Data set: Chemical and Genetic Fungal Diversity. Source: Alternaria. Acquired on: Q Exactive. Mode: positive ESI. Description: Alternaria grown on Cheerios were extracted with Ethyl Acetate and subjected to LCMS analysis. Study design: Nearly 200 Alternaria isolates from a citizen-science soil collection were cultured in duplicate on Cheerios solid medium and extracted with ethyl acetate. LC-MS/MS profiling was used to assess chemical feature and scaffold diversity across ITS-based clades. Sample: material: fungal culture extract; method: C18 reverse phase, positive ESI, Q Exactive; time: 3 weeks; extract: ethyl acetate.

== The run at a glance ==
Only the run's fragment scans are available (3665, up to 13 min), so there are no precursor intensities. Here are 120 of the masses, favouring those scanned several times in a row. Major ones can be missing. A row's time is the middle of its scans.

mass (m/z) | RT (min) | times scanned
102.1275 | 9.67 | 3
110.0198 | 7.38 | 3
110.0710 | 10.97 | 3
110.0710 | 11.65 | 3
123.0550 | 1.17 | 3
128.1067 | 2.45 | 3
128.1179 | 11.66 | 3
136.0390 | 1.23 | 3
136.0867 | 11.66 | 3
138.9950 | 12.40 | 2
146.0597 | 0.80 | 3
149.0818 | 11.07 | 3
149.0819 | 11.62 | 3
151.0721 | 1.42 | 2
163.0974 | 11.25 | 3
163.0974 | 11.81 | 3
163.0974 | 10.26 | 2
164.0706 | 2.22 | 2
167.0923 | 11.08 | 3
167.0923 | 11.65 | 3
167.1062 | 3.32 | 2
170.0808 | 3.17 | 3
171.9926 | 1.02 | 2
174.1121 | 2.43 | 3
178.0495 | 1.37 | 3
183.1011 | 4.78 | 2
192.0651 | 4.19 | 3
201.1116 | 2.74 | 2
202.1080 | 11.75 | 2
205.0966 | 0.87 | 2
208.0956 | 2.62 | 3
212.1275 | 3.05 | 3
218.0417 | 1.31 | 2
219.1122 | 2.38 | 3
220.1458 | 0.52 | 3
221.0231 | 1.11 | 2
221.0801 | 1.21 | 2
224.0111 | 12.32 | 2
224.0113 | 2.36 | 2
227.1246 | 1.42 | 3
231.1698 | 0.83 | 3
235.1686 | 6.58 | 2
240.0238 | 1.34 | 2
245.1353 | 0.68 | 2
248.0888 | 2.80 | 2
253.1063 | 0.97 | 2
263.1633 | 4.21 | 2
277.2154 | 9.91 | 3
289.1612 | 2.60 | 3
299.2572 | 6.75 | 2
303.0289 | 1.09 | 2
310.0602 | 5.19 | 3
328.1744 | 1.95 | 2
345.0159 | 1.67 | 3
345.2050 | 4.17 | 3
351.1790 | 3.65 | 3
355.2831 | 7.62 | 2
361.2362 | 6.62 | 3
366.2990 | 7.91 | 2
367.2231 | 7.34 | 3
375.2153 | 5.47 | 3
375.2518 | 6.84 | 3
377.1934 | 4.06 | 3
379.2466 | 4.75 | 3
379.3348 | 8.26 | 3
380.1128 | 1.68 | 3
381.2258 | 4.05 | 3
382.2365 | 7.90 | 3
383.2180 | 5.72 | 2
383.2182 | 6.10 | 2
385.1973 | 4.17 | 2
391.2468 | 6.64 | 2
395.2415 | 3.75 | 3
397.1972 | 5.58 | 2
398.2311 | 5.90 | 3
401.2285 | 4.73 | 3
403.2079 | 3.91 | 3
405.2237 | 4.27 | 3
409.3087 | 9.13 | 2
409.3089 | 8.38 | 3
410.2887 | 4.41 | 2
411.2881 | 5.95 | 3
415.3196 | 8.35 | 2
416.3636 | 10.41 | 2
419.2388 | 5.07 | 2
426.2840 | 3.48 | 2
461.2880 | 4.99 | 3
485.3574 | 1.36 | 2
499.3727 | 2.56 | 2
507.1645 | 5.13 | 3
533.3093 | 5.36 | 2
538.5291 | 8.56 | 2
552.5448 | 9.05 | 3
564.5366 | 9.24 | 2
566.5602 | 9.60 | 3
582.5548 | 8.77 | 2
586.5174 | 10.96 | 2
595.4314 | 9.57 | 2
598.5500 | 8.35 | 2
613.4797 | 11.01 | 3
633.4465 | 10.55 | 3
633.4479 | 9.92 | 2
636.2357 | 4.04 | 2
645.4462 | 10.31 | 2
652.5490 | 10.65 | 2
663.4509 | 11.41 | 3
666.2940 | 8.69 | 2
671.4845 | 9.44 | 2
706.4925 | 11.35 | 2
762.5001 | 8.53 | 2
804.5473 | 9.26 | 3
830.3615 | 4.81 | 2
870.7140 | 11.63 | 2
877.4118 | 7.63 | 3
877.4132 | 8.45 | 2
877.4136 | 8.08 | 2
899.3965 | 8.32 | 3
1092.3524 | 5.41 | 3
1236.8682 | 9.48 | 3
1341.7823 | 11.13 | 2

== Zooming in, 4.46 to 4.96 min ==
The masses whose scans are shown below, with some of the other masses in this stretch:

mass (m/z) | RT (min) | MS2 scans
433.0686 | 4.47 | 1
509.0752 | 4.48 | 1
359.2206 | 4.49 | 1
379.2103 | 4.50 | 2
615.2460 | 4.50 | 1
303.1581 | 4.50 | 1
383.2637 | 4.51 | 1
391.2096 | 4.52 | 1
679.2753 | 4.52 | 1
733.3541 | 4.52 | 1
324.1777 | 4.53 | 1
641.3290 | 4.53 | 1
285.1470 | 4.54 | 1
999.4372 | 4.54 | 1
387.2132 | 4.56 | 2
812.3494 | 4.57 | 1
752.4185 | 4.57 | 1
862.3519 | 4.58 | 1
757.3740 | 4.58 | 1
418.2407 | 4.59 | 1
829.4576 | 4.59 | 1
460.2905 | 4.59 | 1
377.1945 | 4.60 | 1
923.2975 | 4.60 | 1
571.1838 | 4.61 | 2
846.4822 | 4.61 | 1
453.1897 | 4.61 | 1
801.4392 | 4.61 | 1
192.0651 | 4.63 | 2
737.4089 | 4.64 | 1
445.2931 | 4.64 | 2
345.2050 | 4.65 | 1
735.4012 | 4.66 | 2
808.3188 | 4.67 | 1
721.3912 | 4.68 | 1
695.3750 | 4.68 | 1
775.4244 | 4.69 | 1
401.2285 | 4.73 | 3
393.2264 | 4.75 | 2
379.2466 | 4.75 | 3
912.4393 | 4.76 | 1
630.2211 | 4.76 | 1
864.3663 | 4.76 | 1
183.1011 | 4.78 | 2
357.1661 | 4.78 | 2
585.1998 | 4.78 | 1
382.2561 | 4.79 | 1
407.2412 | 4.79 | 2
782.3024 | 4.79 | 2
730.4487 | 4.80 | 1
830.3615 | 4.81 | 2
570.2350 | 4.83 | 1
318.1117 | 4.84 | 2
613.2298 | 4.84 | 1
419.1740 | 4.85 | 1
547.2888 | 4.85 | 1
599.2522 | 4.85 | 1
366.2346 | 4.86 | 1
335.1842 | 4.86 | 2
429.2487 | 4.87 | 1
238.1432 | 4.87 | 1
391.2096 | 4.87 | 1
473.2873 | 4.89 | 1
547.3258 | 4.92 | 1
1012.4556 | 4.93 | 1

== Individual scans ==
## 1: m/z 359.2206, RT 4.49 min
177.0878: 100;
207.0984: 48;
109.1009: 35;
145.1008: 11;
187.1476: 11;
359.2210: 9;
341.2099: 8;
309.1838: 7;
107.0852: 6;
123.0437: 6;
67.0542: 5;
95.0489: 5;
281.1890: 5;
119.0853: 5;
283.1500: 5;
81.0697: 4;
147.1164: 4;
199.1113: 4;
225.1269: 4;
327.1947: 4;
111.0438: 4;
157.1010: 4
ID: Ion C22H31O4+, likely [M+H]+ of C22H30O4; structure open. Some main peaks are unassigned, so the spectrum may be mixed.

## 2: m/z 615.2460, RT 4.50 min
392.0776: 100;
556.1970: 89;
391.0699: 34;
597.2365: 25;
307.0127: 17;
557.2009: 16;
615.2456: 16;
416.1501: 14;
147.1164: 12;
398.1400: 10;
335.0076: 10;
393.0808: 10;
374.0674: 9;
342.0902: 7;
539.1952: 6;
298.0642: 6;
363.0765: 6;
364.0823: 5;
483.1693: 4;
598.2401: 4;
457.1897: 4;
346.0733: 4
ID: Neutral losses: H2O to 597.2365. By mass alone: 147.1164 C11H15+. Candidate ion formulas, none certain: C30H39N4O8S+, score 0.16; C38H35N2O6+, score 0.13. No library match.

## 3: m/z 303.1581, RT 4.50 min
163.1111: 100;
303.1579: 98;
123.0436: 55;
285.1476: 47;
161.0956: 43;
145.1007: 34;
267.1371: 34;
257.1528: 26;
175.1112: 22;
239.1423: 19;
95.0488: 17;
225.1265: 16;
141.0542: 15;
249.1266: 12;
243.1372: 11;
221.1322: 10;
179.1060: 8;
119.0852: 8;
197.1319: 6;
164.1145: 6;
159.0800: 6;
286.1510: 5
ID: Composition C18H23O4+; not identified further. (p = 1.00).
Annotated peaks: 95.0488 C6H7O+; 119.0852 C9H11+; 123.0436 C7H7O2+; 141.0542 C7H9O3+; 145.1007 C11H13+; 159.0800 C11H11O+; 161.0956 C11H13O+; 163.1111 C11H15O+; 175.1112 C12H15O+; 179.1060 C11H15O2+; 197.1319 C15H17+; 221.1322 C17H17+; 225.1265 C16H17O+; 239.1423 C17H19O+; 243.1372 C16H19O2+; 249.1266 C18H17O+; 257.1528 C17H21O2+; 267.1371 C18H19O2+; 285.1476 C18H21O3+; 303.1579 precursor

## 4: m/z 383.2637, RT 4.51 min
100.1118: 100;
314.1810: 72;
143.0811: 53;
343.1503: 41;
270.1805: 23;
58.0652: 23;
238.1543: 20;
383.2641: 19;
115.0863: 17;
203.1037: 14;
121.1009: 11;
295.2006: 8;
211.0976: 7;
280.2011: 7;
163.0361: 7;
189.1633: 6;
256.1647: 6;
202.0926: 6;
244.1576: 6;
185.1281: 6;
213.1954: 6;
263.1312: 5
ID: Ion C19H35N4O4+, likely [M+H]+ of C19H34N4O4; structure open. (p = 0.97). Class: Carboxylic acids and derivatives.
Annotated peaks: 58.0652 C3H8N+; 100.1118 C6H14N+; 115.0863 C5H11N2O+; 143.0811 C6H11N2O2+; 185.1281 C9H17N2O2+; 189.1633 C14H21+; 213.1954 C12H25N2O+; 238.1543 C12H20N3O2+; 256.1647 C12H22N3O3+; 270.1805 C13H24N3O3+; 280.2011 C15H26N3O2+; 295.2006 C16H27N2O3+; 383.2641 precursor

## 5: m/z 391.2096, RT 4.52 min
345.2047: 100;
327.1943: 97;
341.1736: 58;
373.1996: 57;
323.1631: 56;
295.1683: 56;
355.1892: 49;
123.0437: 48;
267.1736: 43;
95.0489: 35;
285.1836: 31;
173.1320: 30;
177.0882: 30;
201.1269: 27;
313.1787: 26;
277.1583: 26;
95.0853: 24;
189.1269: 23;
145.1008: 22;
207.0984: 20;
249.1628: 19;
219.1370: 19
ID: Composition C22H31O6+; not identified further. (p = 1.00).
Annotated peaks: 95.0489 C6H7O+; 95.0853 C7H11+; 123.0437 C7H7O2+; 145.1008 C11H13+; 173.1320 C13H17+; 189.1269 C13H17O+; 201.1269 C14H17O+; 219.1370 C14H19O2+; 249.1628 C19H21+; 267.1736 C19H23O+; 277.1583 C20H21O+; 285.1836 C19H25O2+; 295.1683 C20H23O2+; 313.1787 C20H25O3+; 323.1631 C21H23O3+; 327.1943 C21H27O3+; 341.1736 C21H25O4+; 345.2047 C21H29O4+; 355.1892 C22H27O4+; 373.1996 C22H29O5+

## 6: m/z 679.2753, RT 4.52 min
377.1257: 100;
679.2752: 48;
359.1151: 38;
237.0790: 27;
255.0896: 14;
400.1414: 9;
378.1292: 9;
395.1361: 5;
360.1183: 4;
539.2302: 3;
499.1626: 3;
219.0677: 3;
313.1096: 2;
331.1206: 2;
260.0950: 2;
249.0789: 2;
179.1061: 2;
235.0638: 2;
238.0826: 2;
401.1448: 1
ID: Candidate ion formulas, none certain: C33H44N4NaO8S+, score 0.10. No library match.

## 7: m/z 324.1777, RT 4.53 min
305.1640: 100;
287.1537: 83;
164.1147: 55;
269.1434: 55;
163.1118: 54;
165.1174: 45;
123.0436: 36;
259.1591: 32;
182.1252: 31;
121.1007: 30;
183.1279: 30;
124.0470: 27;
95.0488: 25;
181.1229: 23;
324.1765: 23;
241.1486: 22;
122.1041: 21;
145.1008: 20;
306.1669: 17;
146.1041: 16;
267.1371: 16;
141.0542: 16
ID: Best ion formula, uncertain: C15H27NNaO5+. This scan alone may not settle the call. Some main peaks are unassigned, so the spectrum may be mixed.

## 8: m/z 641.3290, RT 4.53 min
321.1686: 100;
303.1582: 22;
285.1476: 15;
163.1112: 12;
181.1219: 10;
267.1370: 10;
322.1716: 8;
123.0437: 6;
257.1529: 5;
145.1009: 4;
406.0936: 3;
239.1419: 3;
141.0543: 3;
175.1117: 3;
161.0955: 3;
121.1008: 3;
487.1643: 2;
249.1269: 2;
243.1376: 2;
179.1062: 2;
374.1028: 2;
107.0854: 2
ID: Composition C36H49O10+; not identified further. (p = 0.93).
Annotated peaks: 123.0437 C7H7O2+; 163.1112 C11H15O+; 181.1219 C11H17O2+; 257.1529 C17H21O2+; 267.1370 C18H19O2+; 285.1476 C18H21O3+; 303.1582 C18H23O4+; 321.1686 C18H25O5+

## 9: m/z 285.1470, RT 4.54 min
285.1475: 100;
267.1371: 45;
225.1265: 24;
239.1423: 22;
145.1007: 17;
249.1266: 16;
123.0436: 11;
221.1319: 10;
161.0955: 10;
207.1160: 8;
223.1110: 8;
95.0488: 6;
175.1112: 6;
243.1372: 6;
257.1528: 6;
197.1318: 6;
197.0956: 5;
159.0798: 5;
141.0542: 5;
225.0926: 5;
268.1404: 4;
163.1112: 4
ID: Composition C18H21O3+; not identified further. (p = 1.00).
Annotated peaks: 95.0488 C6H7O+; 123.0436 C7H7O2+; 141.0542 C7H9O3+; 145.1007 C11H13+; 159.0798 C11H11O+; 161.0955 C11H13O+; 163.1112 C11H15O+; 175.1112 C12H15O+; 197.0956 C14H13O+; 197.1318 C15H17+; 207.1160 C16H15+; 221.1319 C17H17+; 223.1110 C16H15O+; 225.1265 C16H17O+; 239.1423 C17H19O+; 243.1372 C16H19O2+; 249.1266 C18H17O+; 257.1528 C17H21O2+; 267.1371 C18H19O2+; 285.1475 precursor

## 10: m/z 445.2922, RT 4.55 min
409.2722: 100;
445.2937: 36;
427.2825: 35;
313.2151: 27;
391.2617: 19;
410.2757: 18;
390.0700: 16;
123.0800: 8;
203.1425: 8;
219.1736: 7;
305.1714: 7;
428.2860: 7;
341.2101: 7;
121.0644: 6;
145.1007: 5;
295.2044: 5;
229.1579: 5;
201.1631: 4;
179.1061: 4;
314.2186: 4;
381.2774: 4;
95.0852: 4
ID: Ion C27H41O5+, likely [M+H]+ of C27H40O5; structure open. (p = 0.92).
Annotated peaks: 121.0644 C8H9O+; 123.0800 C8H11O+; 145.1007 C11H13+; 201.1631 C15H21+; 203.1425 C14H19O+; 219.1736 C15H23O+; 229.1579 C16H21O+; 295.2044 C21H27O+; 313.2151 C21H29O2+; 341.2101 C22H29O3+; 391.2617 C27H35O2+; 409.2722 C27H37O3+; 427.2825 C27H39O4+; 445.2937 precursor

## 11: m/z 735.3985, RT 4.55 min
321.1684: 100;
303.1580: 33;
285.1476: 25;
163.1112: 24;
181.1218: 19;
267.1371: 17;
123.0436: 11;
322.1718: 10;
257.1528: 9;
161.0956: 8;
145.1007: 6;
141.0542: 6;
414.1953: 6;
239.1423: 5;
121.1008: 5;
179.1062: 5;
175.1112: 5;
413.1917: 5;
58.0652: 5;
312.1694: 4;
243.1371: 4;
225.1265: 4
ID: By mass alone: 163.1112 C11H15O+, 145.1007 C11H13+, 141.0542 C7H9O3+, 123.0436 C7H7O2+. Formula: undetermined. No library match.

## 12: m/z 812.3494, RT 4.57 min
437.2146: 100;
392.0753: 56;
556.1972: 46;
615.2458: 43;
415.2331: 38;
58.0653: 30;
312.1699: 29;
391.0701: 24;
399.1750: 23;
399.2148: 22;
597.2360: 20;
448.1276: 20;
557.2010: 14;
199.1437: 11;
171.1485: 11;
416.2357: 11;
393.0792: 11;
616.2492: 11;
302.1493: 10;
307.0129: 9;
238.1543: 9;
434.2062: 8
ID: By mass alone: 171.1485 C9H19N2O+, 58.0653 C3H8N+. Formula: undetermined. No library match.

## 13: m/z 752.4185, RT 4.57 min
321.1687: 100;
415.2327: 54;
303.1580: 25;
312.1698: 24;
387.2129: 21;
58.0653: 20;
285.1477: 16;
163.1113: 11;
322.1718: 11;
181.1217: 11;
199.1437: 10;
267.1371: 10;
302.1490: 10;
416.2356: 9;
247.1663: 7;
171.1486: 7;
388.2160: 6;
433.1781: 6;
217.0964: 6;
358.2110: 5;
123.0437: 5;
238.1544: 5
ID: By mass alone: 171.1486 C9H19N2O+, 163.1113 C11H15O+, 123.0437 C7H7O2+, 58.0653 C3H8N+. Formula: undetermined. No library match.

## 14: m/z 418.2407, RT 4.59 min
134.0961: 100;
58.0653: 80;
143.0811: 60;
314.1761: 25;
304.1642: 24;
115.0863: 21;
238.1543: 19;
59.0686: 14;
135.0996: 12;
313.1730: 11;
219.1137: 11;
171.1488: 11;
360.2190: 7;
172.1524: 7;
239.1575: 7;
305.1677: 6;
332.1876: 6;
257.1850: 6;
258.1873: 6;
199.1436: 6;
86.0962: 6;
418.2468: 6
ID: By mass alone: 171.1488 C9H19N2O+, 143.0811 C6H11N2O2+, 134.0961 C9H12N+, 115.0863 C5H11N2O+, 86.0962 C5H12N+, 58.0653 C3H8N+. Formula: undetermined. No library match.

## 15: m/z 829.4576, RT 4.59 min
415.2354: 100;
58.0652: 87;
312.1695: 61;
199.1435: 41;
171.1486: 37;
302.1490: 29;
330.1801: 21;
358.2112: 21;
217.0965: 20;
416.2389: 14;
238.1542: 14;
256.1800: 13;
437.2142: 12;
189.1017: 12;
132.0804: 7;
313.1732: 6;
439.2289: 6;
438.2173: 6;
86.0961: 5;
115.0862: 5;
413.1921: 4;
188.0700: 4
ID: Best ion formula, uncertain: C44H61N8O8+. (p = 0.81).
Annotated peaks: 58.0652 C3H8N+; 86.0961 C5H12N+; 115.0862 C5H11N2O+; 132.0804 C9H10N+; 171.1486 C9H19N2O+; 189.1017 C11H13N2O+; 199.1435 C10H19N2O2+; 217.0965 C12H13N2O2+; 238.1542 C12H20N3O2+; 256.1800 C16H22N3+; 302.1490 C16H20N3O3+; 312.1695 C18H22N3O2+; 330.1801 C18H24N3O3+; 358.2112 C20H28N3O3+; 437.2142 C19H29N6O6+; 439.2289 C19H31N6O6+

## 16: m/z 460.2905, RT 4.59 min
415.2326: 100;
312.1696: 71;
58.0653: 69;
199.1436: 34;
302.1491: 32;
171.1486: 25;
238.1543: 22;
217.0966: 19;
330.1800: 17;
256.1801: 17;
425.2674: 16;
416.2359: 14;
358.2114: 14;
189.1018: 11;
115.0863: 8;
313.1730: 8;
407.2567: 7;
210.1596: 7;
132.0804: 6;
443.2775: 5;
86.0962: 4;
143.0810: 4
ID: Neutral losses: C2H7N to 415.2326. By mass alone: 171.1486 C9H19N2O+, 132.0804 C9H10N+, 115.0863 C5H11N2O+, 58.0653 C3H8N+. Candidate ion formulas, none certain: C24H38N5O4+, score 0.26. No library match.

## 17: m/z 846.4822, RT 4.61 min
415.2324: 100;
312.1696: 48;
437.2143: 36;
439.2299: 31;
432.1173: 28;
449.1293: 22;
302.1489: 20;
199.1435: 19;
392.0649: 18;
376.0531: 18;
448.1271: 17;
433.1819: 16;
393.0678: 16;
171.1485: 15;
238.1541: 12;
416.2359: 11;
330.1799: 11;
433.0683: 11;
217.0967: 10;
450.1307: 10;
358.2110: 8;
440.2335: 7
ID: [2M+NH4]+ of C22H30N4O4; a weak lead is Tentoxin, CC(C)CC1NC(=O)C(C)N(C)C(=O)CNC(=O)C(=Cc2ccccc2)N(C)C1=O or something close to it. Another ion of the same compound would help confirm this. (p = 0.66).
Annotated peaks: 171.1485 C9H19N2O+; 199.1435 C10H19N2O2+; 217.0967 C12H13N2O2+; 238.1541 C12H20N3O2+; 302.1489 C16H20N3O3+; 312.1696 C18H22N3O2+; 330.1799 C18H24N3O3+; 358.2110 C20H28N3O3+; 432.1173 C23H18N3O6+; 433.1819 C19H25N6O6+; 439.2299 C19H31N6O6+; 448.1271 C27H18N3O4+; 449.1293 C20H17N8O5+

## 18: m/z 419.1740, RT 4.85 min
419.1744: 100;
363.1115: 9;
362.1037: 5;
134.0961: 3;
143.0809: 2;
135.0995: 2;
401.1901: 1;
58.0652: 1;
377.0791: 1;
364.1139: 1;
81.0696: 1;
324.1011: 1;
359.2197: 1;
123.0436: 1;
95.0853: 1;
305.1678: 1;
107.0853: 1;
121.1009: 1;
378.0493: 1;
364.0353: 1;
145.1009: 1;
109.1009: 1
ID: Neutral losses: C4H8 to 363.1115. By mass alone: 145.1009 C11H13+, 143.0809 C6H11N2O2+, 134.0961 C9H12N+, 123.0436 C7H7O2+, 109.1009 C8H13+, 107.0853 C8H11+, 95.0853 C7H11+, 81.0696 C6H9+, 58.0652 C3H8N+. Candidate ion formulas, none certain: C28H23N2O2+, score 0.37; C20H27N4O4S+, score 0.09. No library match.

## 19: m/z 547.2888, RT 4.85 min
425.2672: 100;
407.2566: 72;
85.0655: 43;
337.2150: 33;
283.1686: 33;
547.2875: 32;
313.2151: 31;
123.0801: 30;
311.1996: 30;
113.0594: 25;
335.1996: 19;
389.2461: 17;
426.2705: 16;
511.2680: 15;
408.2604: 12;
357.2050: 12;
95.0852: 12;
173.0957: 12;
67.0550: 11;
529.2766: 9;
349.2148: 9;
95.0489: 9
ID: Best ion formula, uncertain: C30H43O9+. (p = 0.59).
Annotated peaks: 67.0550 C5H7+; 85.0655 C5H9O+; 95.0489 C6H7O+; 95.0852 C7H11+; 113.0594 C6H9O2+; 123.0801 C8H11O+; 173.0957 C12H13O+; 283.1686 C19H23O2+; 311.1996 C21H27O2+; 313.2151 C21H29O2+; 335.1996 C23H27O2+; 337.2150 C23H29O2+; 349.2148 C24H29O2+; 357.2050 C22H29O4+; 389.2461 C27H33O2+; 407.2566 C27H35O3+; 425.2672 C27H37O4+; 511.2680 C30H39O7+; 529.2766 C30H41O8+; 547.2875 precursor

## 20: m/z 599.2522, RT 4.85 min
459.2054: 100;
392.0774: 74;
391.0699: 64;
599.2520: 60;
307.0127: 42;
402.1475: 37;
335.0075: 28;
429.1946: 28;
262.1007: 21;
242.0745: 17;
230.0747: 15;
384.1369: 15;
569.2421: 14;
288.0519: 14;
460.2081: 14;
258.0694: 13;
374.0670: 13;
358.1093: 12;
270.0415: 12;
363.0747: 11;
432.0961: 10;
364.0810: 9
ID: Neutral losses: CH2O to 569.2421. Candidate ion formulas, none certain: C30H39N4O7S+, score 0.13. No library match.

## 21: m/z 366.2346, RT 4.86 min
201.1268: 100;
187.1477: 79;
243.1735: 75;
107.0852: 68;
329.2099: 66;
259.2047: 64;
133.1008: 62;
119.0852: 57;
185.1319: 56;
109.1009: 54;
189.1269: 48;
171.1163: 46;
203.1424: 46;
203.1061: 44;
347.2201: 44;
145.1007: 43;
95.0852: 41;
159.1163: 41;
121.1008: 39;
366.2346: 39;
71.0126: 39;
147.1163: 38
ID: Ion C21H33O5+, likely [M+H]+ of C21H32O5; structure open. What was isolated is the M+1 isotope of that ion. (p = 0.74)

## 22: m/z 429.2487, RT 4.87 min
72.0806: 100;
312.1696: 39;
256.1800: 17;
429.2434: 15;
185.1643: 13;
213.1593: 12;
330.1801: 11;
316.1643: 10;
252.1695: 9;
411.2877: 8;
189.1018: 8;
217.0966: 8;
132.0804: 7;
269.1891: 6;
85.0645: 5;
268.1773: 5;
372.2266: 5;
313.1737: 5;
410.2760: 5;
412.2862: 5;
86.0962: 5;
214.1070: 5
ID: Ion C23H33N4O4+, likely [M+H]+ of C23H32N4O4; structure open. (p = 0.78).
Possible structures for C23H32N4O4 [M+H]+ (probability): CCC1C(=O)NC(CC(C)C)C(=O)N(C)C(=Cc2ccccc2)C(=O)NCC(=O)N1C (in silico): 10%; not listed: 90%
Annotated peaks: 72.0806 C4H10N+; 85.0645 C5H9O+; 86.0962 C5H12N+; 132.0804 C9H10N+; 185.1643 C10H21N2O+; 189.1018 C11H13N2O+; 213.1593 C11H21N2O2+; 214.1070 C10H16NO4+; 217.0966 C12H13N2O2+; 252.1695 C13H22N3O2+; 256.1800 C16H22N3+; 269.1891 C19H25O+; 312.1696 C18H22N3O2+; 316.1643 C17H22N3O3+; 330.1801 C18H24N3O3+; 372.2266 C21H30N3O3+; 429.2434 precursor

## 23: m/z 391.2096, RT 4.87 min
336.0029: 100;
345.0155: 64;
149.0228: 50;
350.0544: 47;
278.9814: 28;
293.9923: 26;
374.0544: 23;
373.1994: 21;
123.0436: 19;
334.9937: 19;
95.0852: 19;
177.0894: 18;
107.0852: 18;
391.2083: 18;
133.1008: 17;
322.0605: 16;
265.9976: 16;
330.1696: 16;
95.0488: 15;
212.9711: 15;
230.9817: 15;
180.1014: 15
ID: Likely metal adduct ion. (p = 0.53)

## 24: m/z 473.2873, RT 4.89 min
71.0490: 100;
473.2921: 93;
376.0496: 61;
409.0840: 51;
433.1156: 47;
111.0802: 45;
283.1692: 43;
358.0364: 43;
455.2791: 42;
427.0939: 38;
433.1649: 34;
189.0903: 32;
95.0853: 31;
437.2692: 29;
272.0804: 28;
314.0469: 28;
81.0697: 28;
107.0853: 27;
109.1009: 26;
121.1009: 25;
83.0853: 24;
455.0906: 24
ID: By mass alone: 111.0802 C7H11O+, 109.1009 C8H13+, 107.0853 C8H11+, 95.0853 C7H11+, 83.0853 C6H11+, 81.0697 C6H9+, 71.0490 C4H7O+. Formula: undetermined. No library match.

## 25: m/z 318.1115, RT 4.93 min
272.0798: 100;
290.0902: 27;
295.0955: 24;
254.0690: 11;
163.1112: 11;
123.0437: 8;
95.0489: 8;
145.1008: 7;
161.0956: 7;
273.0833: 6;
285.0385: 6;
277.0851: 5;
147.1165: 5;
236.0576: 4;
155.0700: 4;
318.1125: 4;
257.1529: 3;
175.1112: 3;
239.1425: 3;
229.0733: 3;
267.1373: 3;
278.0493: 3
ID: By mass alone: 163.1112 C11H15O+, 145.1008 C11H13+, 123.0437 C7H7O2+, 95.0489 C6H7O+. Formula: undetermined. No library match.

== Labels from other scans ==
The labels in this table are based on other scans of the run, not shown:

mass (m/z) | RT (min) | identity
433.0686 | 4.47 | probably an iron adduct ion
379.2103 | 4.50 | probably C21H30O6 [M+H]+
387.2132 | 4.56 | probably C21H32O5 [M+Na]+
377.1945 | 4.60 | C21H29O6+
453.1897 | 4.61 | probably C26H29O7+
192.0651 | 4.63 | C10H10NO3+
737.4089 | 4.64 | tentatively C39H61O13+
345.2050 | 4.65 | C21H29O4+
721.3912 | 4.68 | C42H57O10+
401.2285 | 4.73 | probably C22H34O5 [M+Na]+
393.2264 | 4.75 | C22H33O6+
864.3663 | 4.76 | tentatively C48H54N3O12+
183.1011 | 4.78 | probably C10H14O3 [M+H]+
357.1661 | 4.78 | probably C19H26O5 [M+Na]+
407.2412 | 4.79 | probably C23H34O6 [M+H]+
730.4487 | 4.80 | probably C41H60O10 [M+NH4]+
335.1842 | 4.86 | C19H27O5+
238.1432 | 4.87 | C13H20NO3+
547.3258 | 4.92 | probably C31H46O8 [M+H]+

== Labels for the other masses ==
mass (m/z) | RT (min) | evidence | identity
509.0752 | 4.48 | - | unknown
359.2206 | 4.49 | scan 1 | probably C22H30O4 [M+H]+ (the spectrum may be mixed)
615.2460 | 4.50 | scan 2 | unknown
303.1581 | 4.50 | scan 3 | C18H23O4+
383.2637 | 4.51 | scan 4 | probably C19H34N4O4 [M+H]+
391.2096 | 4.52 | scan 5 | C22H31O6+
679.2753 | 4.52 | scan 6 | unknown
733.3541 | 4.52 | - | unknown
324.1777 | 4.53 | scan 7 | tentatively C15H27NNaO5+ (the spectrum may be mixed)
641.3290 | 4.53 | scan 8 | C36H49O10+
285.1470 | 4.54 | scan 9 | C18H21O3+
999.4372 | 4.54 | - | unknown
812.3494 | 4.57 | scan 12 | unknown
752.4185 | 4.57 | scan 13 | unknown
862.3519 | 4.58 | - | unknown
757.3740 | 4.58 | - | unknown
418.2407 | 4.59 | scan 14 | unknown
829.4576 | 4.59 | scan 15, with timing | probably [2M+H]+ of the molecule that gives 846.4822 (tentatively Tentoxin or an isomer)
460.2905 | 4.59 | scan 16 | unknown
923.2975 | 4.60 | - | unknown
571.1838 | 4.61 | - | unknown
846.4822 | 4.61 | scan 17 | tentatively Tentoxin or an isomer, C22H30N4O4 [2M+NH4]+
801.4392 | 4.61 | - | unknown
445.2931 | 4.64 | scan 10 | probably C27H40O5 [M+H]+
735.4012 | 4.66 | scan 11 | unknown
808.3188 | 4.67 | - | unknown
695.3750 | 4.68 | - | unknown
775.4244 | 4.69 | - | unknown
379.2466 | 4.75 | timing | probably [M+H]+ of the molecule that gives 401.2285 (C22H34O5)
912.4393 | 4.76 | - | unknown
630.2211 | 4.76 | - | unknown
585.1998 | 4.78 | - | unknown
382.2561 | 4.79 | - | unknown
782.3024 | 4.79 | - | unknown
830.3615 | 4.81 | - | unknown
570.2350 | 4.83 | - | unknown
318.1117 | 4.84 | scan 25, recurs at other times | unknown (perhaps background, or a peak's tail)
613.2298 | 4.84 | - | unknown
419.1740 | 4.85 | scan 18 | unknown
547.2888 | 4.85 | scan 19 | tentatively C30H43O9+
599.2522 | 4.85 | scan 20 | unknown
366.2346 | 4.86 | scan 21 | perhaps an isotope peak of C21H33O5+
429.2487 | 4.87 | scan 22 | probably C23H32N4O4 [M+H]+
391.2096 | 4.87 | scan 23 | probably a metal adduct ion
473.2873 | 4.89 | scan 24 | unknown
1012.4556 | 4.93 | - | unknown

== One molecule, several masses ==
- At 4.61 min, 2 masses probably come from one molecule, tentatively Tentoxin or an isomer (C22H30N4O4): 846.4822 [2M+NH4]+ and 829.4576 [2M+H]+.
- At 4.73 min, 2 masses probably come from one molecule, C22H34O5: 401.2285 [M+Na]+ and 379.2466 [M+H]+.